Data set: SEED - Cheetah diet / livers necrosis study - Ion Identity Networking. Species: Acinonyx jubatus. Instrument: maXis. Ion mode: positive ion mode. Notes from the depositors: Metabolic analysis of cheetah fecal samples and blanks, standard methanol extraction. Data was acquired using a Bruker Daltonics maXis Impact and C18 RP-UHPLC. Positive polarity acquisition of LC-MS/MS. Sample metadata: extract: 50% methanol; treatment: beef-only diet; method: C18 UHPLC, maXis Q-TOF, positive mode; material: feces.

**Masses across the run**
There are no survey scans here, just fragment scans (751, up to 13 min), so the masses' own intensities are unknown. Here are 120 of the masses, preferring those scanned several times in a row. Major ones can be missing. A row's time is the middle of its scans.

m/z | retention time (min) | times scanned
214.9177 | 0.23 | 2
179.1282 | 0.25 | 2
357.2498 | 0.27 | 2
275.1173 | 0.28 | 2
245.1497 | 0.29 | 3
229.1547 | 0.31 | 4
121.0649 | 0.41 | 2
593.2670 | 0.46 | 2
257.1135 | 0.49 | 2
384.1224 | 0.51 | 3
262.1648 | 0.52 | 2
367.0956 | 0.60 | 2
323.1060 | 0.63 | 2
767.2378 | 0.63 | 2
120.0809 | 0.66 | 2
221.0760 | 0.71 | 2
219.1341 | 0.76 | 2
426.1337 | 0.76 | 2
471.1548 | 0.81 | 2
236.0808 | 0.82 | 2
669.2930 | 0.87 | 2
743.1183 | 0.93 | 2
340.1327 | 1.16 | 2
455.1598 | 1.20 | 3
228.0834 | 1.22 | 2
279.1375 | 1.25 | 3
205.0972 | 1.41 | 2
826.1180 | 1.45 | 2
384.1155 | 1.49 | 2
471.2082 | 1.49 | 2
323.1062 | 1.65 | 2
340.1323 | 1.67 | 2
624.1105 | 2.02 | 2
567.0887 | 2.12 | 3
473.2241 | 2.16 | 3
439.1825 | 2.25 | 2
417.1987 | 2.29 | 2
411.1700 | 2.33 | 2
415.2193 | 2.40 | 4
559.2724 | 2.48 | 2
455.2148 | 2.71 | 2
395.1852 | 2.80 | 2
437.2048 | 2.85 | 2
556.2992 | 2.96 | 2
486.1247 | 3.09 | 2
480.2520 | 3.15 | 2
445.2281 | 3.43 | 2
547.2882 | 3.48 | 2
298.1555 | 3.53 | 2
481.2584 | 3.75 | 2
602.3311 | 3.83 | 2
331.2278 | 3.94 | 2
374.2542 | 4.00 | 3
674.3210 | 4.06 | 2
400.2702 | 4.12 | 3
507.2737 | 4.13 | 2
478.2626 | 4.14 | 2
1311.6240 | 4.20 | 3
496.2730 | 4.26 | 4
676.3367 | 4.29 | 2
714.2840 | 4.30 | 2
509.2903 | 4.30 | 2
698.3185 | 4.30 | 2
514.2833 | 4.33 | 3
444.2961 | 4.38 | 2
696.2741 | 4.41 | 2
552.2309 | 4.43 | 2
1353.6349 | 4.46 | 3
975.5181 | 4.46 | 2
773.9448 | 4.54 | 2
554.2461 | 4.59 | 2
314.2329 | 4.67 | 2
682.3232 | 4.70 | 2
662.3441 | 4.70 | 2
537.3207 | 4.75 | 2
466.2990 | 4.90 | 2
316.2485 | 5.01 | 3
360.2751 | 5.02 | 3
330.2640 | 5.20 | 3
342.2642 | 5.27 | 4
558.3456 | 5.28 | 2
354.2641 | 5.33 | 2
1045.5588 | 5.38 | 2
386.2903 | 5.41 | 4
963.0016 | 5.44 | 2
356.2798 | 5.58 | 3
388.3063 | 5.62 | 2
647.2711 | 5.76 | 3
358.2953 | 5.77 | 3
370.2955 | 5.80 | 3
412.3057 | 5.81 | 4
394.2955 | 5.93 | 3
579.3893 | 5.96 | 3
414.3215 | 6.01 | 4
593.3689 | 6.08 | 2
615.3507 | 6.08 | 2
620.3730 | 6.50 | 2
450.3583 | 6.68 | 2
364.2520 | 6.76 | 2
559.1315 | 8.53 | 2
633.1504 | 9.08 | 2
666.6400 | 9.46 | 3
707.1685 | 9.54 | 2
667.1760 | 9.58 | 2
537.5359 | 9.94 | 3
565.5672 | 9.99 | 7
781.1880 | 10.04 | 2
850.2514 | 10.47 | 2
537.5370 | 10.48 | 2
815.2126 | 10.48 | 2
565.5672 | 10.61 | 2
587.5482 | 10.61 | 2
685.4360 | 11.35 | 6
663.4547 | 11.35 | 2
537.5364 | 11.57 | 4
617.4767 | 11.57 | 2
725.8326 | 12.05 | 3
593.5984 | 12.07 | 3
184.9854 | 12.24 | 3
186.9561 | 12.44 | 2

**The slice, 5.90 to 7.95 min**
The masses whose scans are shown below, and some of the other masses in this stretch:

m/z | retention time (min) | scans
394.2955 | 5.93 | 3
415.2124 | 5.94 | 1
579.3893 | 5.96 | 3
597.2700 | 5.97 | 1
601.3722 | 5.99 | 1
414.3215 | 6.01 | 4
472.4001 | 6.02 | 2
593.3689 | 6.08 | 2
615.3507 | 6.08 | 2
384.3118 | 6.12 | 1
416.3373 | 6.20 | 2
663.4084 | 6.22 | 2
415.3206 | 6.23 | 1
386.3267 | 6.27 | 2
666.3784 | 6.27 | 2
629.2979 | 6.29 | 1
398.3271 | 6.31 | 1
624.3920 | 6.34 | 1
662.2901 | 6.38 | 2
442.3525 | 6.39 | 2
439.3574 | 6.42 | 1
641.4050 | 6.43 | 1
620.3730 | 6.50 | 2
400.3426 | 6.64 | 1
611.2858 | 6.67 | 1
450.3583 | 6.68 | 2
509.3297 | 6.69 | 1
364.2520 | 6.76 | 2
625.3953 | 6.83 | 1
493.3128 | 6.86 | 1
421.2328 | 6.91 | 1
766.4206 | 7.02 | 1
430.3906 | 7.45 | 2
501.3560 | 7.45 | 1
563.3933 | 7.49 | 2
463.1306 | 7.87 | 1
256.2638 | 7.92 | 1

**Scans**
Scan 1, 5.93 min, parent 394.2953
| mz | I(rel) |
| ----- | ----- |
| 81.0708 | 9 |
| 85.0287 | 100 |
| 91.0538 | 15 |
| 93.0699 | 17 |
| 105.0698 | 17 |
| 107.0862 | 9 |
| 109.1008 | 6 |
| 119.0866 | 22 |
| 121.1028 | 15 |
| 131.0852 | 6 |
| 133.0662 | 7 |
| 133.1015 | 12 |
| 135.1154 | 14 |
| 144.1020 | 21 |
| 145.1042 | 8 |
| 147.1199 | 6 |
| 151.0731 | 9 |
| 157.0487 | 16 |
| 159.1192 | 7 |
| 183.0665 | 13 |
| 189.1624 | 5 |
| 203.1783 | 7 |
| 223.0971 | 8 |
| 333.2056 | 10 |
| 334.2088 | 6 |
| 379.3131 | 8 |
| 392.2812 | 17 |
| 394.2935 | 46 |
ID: Ion formula C23H40NO4+; adduct and structure open. (p = 1.00). Likely class: Fatty Acyls.
Peaks:
394.2935: precursor
223.0971: C12H15O4+ loss of C11H25N
183.0665: C9H11O4+
144.1020: C7H14NO2+
133.1015: C10H13+
131.0852: C10H11+
119.0866: C9H11+
109.1008: C8H13+
107.0862: C8H11+
105.0698: C8H9+
93.0699: C7H9+
91.0538: C7H7+
85.0287: C4H5O2+
81.0708: C6H9+

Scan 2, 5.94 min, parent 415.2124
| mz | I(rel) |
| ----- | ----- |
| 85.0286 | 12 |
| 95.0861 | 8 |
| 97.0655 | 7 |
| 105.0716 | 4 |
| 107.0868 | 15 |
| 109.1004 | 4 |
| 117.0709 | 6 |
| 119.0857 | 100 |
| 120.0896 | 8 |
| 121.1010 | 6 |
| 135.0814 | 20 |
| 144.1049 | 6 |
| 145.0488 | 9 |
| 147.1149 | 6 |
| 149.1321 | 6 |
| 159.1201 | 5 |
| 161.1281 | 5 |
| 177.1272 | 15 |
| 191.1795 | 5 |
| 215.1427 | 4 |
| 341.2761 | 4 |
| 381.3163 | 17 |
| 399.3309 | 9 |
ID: Ion formula C24H31O6+; adduct and structure open. (p = 0.96).
Peaks:
215.1427: C15H19O+
191.1795: C14H23+
177.1272: C12H17O+
149.1321: C11H17+
135.0814: C9H11O+
121.1010: C9H13+
119.0857: C9H11+
117.0709: C9H9+
109.1004: C8H13+
97.0655: C6H9O+
95.0861: C7H11+
85.0286: C4H5O2+

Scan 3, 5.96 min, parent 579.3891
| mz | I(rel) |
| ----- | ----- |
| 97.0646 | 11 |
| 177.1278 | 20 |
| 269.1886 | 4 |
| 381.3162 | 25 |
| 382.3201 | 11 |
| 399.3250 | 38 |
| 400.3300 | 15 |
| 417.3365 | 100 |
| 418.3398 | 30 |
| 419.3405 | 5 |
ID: C33H55O8+; most likely C33H54O8 as [M+H]+. No structure assigned. (p = 0.97). Likely class: Steroids and steroid derivatives.
Peaks:
417.3365: C27H45O3+ loss of C6H10O5
381.3162: C27H41O+ loss of C6H14O7
177.1278: C12H17O+
97.0646: C6H9O+

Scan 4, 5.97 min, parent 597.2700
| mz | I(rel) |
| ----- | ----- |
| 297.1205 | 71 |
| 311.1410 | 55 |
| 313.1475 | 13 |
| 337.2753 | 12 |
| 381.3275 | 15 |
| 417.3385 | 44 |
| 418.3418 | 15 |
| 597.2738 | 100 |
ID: Best ion formula, uncertain: C34H37N4O6+. A better scan would help confirm this.

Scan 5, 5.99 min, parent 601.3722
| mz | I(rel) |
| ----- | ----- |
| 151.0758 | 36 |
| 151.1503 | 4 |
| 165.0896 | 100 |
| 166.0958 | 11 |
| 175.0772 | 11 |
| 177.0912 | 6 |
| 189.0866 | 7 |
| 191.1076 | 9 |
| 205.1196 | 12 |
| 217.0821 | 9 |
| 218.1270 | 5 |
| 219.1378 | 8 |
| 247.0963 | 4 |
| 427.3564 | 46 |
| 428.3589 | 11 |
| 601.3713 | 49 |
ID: Elutes with scan 3, and together they fit one molecule, C33H54O8, as [M+H]+ there and [M+Na]+ here. So this ion is probably C33H54NaO8+.
Peaks:
601.3713: precursor
247.0963: C14H15O4+
219.1378: C14H19O2+
205.1196: C11H18NaO2+
191.1076: C12H15O2+
177.0912: C11H13O2+
165.0896: C8H14NaO2+
151.0758: C9H11O2+

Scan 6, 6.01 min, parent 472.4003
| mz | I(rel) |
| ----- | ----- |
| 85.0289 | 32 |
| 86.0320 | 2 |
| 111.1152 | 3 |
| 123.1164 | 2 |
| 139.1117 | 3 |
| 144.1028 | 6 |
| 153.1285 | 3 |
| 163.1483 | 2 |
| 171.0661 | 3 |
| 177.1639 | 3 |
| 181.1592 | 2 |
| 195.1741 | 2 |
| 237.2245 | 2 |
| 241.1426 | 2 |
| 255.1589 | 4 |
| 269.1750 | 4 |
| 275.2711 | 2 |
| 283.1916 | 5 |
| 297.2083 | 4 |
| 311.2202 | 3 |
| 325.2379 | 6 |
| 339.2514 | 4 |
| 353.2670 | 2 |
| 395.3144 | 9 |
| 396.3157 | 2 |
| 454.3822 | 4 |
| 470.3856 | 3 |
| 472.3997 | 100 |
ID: acylcarnitine; CAR 20:0;O; C27H53NO5; [M+H]+. Only the carbons, unsaturation and extra oxygens of the chain are known.
Peaks:
472.3997: precursor
255.1589: C14H23O4+
195.1741: C13H23O+
181.1592: C12H21O+
177.1639: C13H21+
171.0661: C8H11O4+
163.1483: C12H19+
153.1285: C10H17O+
144.1028: C7H14NO2+
139.1117: C9H15O+
123.1164: C9H15+
85.0289: C4H5O2+

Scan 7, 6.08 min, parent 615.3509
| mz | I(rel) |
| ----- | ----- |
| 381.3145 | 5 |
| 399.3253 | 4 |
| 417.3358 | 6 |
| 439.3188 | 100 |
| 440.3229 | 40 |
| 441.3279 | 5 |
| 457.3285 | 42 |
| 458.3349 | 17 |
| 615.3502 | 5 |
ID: C33H52NaO9+; most likely C33H52O9 as [M+Na]+. No structure assigned. (p = 0.83). Likely class: Steroids and steroid derivatives.
Possible structures for C33H52O9 [M+Na]+ (probability):
0.18 C=C1CCC(O)CC1=CC=C1CCCC2(C)C1CCC2C(C)CCC(OC1OC(C(=O)O)C(O)C(O)C1O)C(C)(C)O
0.82 something else
Peaks:
615.3502: precursor
457.3285: C27H46NaO4+ loss of C6H6O5
439.3188: C27H44NaO3+ loss of C6H8O6

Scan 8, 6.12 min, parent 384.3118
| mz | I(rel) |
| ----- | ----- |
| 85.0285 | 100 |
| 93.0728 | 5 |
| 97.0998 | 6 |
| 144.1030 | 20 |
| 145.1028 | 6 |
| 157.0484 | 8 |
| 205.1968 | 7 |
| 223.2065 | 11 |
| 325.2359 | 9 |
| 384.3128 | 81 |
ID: Level 3: CAR 15:1 | C22H41NO4 | [M+H]+. The chain is known only by its carbons and double bonds.
Peaks:
384.3128: precursor
223.2065: C15H27O+ loss of C7H15NO3
144.1030: C7H14NO2+
85.0285: C4H5O2+

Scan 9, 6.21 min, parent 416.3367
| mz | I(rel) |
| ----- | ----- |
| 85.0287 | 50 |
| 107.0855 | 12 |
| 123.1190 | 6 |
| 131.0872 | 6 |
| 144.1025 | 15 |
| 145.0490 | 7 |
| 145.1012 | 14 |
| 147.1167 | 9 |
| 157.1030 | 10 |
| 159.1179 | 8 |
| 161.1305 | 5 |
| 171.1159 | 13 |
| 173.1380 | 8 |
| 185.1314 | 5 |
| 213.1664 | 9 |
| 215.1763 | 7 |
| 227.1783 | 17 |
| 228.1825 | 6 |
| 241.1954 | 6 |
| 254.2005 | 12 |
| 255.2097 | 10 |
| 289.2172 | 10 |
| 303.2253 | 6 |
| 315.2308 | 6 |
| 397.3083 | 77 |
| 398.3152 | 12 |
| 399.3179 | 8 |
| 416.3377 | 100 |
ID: Lipid: CAR 16:0;O (C23H45NO5, [M+H]+).
Peaks:
416.3377: precursor
159.1179: C12H15+
147.1167: C11H15+
145.1012: C11H13+
145.0490: C6H9O4+
144.1025: C7H14NO2+
107.0855: C8H11+
85.0287: C4H5O2+

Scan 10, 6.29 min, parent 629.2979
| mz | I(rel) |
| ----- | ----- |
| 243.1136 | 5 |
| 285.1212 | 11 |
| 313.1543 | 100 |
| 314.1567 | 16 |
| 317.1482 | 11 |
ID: Best ion formula, uncertain: C35H41N4O7+. (p = 0.69). Likely class: Tetrapyrroles and derivatives.
Peaks:
317.1482: C14H23NO7+•
313.1543: C18H21N2O3+
285.1212: C13H19NO6+•
243.1136: C14H15N2O2+

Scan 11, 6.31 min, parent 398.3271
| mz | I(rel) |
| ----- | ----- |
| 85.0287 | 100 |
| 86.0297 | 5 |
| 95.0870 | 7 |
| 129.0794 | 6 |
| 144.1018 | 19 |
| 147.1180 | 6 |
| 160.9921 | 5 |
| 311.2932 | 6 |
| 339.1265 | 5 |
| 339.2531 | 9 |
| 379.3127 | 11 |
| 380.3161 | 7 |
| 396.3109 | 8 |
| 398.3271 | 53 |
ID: Level 3: CAR 16:1 | C23H43NO4 | [M+H]+.
Peaks:
398.3271: precursor
380.3161: C23H42NO3+ loss of H2O
339.2531: C20H35O4+ loss of C3H9N
147.1180: C11H15+
144.1018: C7H14NO2+
85.0287: C4H5O2+

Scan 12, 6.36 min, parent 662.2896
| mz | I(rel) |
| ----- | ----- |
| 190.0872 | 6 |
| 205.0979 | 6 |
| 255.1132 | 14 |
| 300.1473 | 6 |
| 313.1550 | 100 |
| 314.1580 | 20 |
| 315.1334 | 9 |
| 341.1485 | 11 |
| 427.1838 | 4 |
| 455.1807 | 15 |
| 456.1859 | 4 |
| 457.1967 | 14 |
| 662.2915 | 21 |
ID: Ranked ion formulas (unconfirmed): C36H44N3O7S+ 0.12. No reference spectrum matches.

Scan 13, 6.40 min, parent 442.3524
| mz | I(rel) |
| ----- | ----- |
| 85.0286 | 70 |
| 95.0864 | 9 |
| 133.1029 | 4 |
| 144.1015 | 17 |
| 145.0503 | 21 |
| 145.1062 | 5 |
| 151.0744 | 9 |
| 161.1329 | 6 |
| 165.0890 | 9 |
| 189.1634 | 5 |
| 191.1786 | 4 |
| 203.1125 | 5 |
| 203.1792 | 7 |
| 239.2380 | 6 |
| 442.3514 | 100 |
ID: Fragments are those of a acylcarnitine. Mass fits CAR 18:1;O, C25H47NO5, as [M+H]+.
Peaks:
442.3514: precursor
239.2380: C16H31O+
203.1792: C15H23+
189.1634: C14H21+
161.1329: C12H17+
145.0503: C6H9O4+
144.1015: C7H14NO2+
95.0864: C7H11+
85.0286: C4H5O2+

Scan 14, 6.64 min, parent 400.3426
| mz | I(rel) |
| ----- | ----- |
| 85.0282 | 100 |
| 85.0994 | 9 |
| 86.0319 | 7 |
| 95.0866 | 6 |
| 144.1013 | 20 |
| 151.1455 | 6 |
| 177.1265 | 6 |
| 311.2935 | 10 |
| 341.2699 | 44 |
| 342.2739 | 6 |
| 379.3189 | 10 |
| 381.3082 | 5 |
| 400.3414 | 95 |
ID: Lipid: CAR 16:0 (C23H45NO4, [M+H]+).
Peaks:
400.3414: precursor
341.2699: C20H37O4+ loss of C3H9N
144.1013: C7H14NO2+
95.0866: C7H11+
85.0282: C4H5O2+

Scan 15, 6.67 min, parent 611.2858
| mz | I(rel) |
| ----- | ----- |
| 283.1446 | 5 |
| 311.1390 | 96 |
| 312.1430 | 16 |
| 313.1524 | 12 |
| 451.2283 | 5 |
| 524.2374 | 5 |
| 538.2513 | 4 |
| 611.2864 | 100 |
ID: C35H39N4O6+; most likely C35H38N4O6 as [M+H]+. No structure assigned. (p = 0.98). Likely class: Tetrapyrroles and derivatives.
Peaks:
611.2864: precursor
451.2283: C31H31O3+ loss of C4H8N4O3
313.1524: C15H23NO6+•
311.1390: C18H19N2O3+
283.1446: C17H19N2O2+

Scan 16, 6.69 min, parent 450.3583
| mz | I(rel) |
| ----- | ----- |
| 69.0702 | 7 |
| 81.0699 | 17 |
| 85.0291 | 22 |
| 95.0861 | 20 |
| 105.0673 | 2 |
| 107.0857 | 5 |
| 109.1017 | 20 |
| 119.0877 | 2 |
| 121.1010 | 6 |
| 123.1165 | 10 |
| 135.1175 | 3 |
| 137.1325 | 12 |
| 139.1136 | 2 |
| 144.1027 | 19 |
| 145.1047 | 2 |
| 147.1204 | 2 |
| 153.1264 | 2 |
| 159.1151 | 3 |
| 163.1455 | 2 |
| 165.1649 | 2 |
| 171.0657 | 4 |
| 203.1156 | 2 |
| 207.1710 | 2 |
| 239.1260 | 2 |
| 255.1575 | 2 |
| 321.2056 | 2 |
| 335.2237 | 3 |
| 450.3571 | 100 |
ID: CAR 20:3, C27H47NO4, [M+H]+; acylcarnitine by its class-specific fragments.
Peaks:
450.3571: precursor
321.2056: C19H29O4+ loss of C8H19N
171.0657: C8H11O4+
165.1649: C12H21+
144.1027: C7H14NO2+
137.1325: C10H17+
135.1175: C10H15+
123.1165: C9H15+
121.1010: C9H13+
109.1017: C8H13+
107.0857: C8H11+
95.0861: C7H11+
85.0291: C4H5O2+
81.0699: C6H9+
69.0702: C5H9+

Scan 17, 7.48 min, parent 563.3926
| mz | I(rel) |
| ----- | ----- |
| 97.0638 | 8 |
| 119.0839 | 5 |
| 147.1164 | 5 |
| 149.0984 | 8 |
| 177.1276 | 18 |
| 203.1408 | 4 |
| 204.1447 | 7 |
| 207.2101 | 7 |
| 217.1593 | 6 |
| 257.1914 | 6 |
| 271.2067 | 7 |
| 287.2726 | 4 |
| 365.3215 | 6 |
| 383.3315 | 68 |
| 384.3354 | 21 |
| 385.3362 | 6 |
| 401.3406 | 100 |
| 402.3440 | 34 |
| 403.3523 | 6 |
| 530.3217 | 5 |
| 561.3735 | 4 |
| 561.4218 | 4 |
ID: C33H55O7+; most likely C33H54O7 as [M+H]+. No structure assigned. (p = 0.96). Likely class: Steroids and steroid derivatives.
Peaks:
401.3406: C27H45O2+ loss of C6H10O5
383.3315: C27H43O+ loss of C6H12O6
365.3215: C27H41+ loss of C6H14O7
271.2067: C19H27O+
257.1914: C18H25O+
217.1593: C15H21O+
207.2101: C15H27+
177.1276: C12H17O+
147.1164: C11H15+

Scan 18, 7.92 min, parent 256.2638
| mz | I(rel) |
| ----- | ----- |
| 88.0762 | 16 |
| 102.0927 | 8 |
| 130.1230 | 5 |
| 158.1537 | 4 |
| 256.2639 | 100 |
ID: C16H34NO+; most likely C16H33NO as [M+H]+. No structure assigned. (p = 0.92).
Possible structures for C16H33NO [M+H]+ (probability):
0.22 N-heptyl-7-methyloctanamide, CCCCCCCNC(=O)CCCCCC(C)C
0.07 Palmitamide, CCCCCCCCCCCCCCCC(N)=O
0.05 N-dodecylbutanamide, CCCCCCCCCCCCNC(=O)CCC
0.04 N-tetradecylacetamide, CCCCCCCCCCCCCCNC(C)=O
0.03 amylamine-C11:0, CCCCCCCCCCC(=O)NCCCCC
0.59 something else
Peaks:
256.2639: precursor
158.1537: C9H20NO+ loss of C7H14
130.1230: C7H16NO+ loss of C9H18
88.0762: C4H10NO+ loss of C12H24

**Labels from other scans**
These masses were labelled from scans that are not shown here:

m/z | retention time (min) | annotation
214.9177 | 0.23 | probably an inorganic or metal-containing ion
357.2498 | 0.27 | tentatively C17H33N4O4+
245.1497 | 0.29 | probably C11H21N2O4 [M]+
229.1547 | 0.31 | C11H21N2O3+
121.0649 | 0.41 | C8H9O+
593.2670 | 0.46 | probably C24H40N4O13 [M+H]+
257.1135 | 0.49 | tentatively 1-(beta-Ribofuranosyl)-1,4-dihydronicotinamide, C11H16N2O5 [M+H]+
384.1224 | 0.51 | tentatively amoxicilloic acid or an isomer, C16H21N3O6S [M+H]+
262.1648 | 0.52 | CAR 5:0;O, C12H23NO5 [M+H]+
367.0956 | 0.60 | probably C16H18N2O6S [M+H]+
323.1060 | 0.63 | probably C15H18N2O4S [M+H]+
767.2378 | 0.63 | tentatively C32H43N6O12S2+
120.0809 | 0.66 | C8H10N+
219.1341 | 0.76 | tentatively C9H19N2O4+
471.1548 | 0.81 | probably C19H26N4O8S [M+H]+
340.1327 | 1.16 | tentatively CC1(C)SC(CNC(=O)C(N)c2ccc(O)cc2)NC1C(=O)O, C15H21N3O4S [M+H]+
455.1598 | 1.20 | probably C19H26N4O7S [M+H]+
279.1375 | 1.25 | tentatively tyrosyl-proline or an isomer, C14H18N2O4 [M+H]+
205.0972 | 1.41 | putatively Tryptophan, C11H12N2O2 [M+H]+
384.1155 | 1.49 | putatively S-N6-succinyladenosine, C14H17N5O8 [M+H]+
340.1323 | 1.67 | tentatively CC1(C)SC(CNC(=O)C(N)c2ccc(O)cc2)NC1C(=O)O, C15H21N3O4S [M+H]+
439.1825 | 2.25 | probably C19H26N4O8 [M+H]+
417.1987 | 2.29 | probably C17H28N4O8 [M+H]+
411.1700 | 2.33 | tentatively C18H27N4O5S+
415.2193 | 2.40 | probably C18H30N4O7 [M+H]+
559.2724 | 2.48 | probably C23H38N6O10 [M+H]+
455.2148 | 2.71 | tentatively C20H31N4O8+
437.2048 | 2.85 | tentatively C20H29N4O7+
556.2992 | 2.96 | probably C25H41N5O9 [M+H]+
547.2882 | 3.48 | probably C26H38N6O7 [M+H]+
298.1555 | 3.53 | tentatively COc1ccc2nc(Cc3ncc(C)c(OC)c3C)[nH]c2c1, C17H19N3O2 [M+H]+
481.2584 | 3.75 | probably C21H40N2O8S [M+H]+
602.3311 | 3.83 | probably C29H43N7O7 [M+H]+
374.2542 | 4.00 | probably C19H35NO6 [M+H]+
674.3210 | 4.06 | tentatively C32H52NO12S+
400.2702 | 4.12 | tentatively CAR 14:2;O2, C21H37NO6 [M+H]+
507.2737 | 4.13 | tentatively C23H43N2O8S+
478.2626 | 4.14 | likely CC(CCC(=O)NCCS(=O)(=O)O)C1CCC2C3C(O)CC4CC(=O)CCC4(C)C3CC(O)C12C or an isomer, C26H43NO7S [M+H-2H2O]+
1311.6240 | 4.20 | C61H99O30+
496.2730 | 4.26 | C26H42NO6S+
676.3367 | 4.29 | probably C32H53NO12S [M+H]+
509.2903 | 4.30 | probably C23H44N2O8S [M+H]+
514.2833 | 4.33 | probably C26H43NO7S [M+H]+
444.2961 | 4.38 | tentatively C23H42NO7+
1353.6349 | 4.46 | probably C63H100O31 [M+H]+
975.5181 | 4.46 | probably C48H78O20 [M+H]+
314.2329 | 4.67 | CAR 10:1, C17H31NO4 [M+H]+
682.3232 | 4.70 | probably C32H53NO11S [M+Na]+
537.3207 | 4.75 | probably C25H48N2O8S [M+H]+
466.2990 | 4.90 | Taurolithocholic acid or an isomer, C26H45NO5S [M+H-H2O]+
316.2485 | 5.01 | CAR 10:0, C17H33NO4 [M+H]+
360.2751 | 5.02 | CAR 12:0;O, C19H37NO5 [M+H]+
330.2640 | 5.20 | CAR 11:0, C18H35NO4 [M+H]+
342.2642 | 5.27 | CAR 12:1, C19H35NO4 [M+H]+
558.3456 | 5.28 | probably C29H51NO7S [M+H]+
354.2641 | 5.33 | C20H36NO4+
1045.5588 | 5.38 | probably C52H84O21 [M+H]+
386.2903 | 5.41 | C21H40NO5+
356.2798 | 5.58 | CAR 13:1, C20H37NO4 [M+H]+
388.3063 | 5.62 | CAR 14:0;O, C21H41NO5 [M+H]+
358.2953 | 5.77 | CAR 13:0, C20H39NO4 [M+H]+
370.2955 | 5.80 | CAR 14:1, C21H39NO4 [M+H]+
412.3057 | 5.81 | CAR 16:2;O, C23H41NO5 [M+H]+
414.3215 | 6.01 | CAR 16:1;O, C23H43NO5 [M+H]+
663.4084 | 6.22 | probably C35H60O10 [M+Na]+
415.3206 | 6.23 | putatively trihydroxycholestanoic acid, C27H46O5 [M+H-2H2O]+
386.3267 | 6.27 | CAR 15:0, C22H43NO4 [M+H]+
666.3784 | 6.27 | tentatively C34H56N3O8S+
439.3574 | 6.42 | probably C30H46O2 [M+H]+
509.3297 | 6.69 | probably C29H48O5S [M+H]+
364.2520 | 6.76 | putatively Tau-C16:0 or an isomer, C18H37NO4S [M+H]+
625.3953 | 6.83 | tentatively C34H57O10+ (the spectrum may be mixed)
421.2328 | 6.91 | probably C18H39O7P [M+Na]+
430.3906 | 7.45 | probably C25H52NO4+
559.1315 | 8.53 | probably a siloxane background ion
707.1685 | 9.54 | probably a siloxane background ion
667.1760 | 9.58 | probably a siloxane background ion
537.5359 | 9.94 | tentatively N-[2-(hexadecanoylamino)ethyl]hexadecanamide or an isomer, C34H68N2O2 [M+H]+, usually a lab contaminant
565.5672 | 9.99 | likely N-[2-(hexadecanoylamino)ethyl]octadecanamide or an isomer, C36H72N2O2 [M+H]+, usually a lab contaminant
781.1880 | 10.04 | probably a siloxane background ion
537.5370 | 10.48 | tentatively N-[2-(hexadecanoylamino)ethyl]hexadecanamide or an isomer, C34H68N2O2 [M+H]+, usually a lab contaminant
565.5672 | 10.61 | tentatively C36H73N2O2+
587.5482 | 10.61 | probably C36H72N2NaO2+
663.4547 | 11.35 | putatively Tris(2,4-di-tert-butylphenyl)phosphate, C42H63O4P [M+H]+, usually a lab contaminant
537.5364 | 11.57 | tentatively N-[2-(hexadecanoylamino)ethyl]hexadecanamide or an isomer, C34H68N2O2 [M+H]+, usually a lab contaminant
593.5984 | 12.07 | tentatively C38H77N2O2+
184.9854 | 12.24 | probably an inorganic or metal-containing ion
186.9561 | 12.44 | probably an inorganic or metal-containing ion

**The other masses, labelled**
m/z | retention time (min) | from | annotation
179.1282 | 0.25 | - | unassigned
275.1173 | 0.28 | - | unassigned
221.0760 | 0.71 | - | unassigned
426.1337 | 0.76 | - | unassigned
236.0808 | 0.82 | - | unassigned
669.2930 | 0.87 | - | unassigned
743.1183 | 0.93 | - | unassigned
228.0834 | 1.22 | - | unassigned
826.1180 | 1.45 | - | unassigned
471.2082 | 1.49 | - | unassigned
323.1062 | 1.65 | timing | probably [M+H-NH3]+ of the molecule that gives 340.1323 (tentatively CC1(C)SC(CNC(=O)C(N)c2ccc(O)cc2)NC1C(=O)O)
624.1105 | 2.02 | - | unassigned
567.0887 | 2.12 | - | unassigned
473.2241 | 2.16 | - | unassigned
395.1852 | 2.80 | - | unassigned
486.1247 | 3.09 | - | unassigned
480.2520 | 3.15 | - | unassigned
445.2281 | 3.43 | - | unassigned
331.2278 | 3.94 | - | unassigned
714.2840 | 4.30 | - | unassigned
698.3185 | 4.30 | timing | probably [M+Na]+ of the molecule that gives 676.3367 (C32H53NO12S)
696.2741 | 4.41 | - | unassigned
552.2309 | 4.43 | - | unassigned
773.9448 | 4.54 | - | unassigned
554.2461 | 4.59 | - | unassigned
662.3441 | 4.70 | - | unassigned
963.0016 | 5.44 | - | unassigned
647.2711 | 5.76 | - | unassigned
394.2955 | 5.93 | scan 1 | C23H40NO4+
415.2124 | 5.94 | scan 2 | C24H31O6+
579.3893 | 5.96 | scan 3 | probably C33H54O8 [M+H]+
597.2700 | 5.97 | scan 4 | tentatively C34H37N4O6+
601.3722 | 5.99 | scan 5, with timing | probably [M+Na]+ of the molecule that gives 579.3893 (C33H54O8)
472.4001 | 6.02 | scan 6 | CAR 20:0;O, C27H53NO5 [M+H]+
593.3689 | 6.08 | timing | probably [M+H]+ of the molecule that gives 615.3507 (C33H52O9)
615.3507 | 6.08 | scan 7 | probably C33H52O9 [M+Na]+
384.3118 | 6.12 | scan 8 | CAR 15:1, C22H41NO4 [M+H]+
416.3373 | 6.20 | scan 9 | CAR 16:0;O, C23H45NO5 [M+H]+
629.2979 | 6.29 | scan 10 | tentatively C35H41N4O7+
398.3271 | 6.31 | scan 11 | CAR 16:1, C23H43NO4 [M+H]+
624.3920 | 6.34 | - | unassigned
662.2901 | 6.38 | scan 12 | unassigned
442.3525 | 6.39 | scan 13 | CAR 18:1;O, C25H47NO5 [M+H]+
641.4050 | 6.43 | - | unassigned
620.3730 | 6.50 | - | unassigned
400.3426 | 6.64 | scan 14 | CAR 16:0, C23H45NO4 [M+H]+
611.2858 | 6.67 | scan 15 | probably C35H38N4O6 [M+H]+
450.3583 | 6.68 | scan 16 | CAR 20:3, C27H47NO4 [M+H]+
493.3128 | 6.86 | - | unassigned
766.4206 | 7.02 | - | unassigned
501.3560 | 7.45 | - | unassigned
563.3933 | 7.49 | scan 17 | probably C33H54O7 [M+H]+
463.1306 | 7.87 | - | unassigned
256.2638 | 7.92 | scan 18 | probably C16H33NO [M+H]+
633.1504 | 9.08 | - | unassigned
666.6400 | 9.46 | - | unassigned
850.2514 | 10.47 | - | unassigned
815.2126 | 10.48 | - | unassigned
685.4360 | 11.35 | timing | probably [M+Na]+ of the molecule that gives 663.4547 (putatively Tris(2,4-di-tert-butylphenyl)phosphate), usually a lab contaminant
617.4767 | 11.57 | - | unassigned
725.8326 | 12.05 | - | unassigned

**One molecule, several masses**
- At 1.67 min, 2 masses probably come from one molecule, tentatively CC1(C)SC(CNC(=O)C(N)c2ccc(O)cc2)NC1C(=O)O (C15H21N3O4S): 340.1323 [M+H]+ and 323.1062 [M+H-NH3]+.
- At 4.29 min, 2 masses probably come from one molecule, C32H53NO12S: 676.3367 [M+H]+ and 698.3185 [M+Na]+.
- At 5.96 min, 2 masses probably come from one molecule, C33H54O8: 579.3893 [M+H]+ and 601.3722 [M+Na]+.
- At 6.08 min, 2 masses probably come from one molecule, C33H52O9: 615.3507 [M+Na]+ and 593.3689 [M+H]+.
- At 11.35 min, 2 masses probably come from one molecule, putatively Tris(2,4-di-tert-butylphenyl)phosphate (C42H63O4P), usually a lab contaminant: 663.4547 [M+H]+ and 685.4360 [M+Na]+.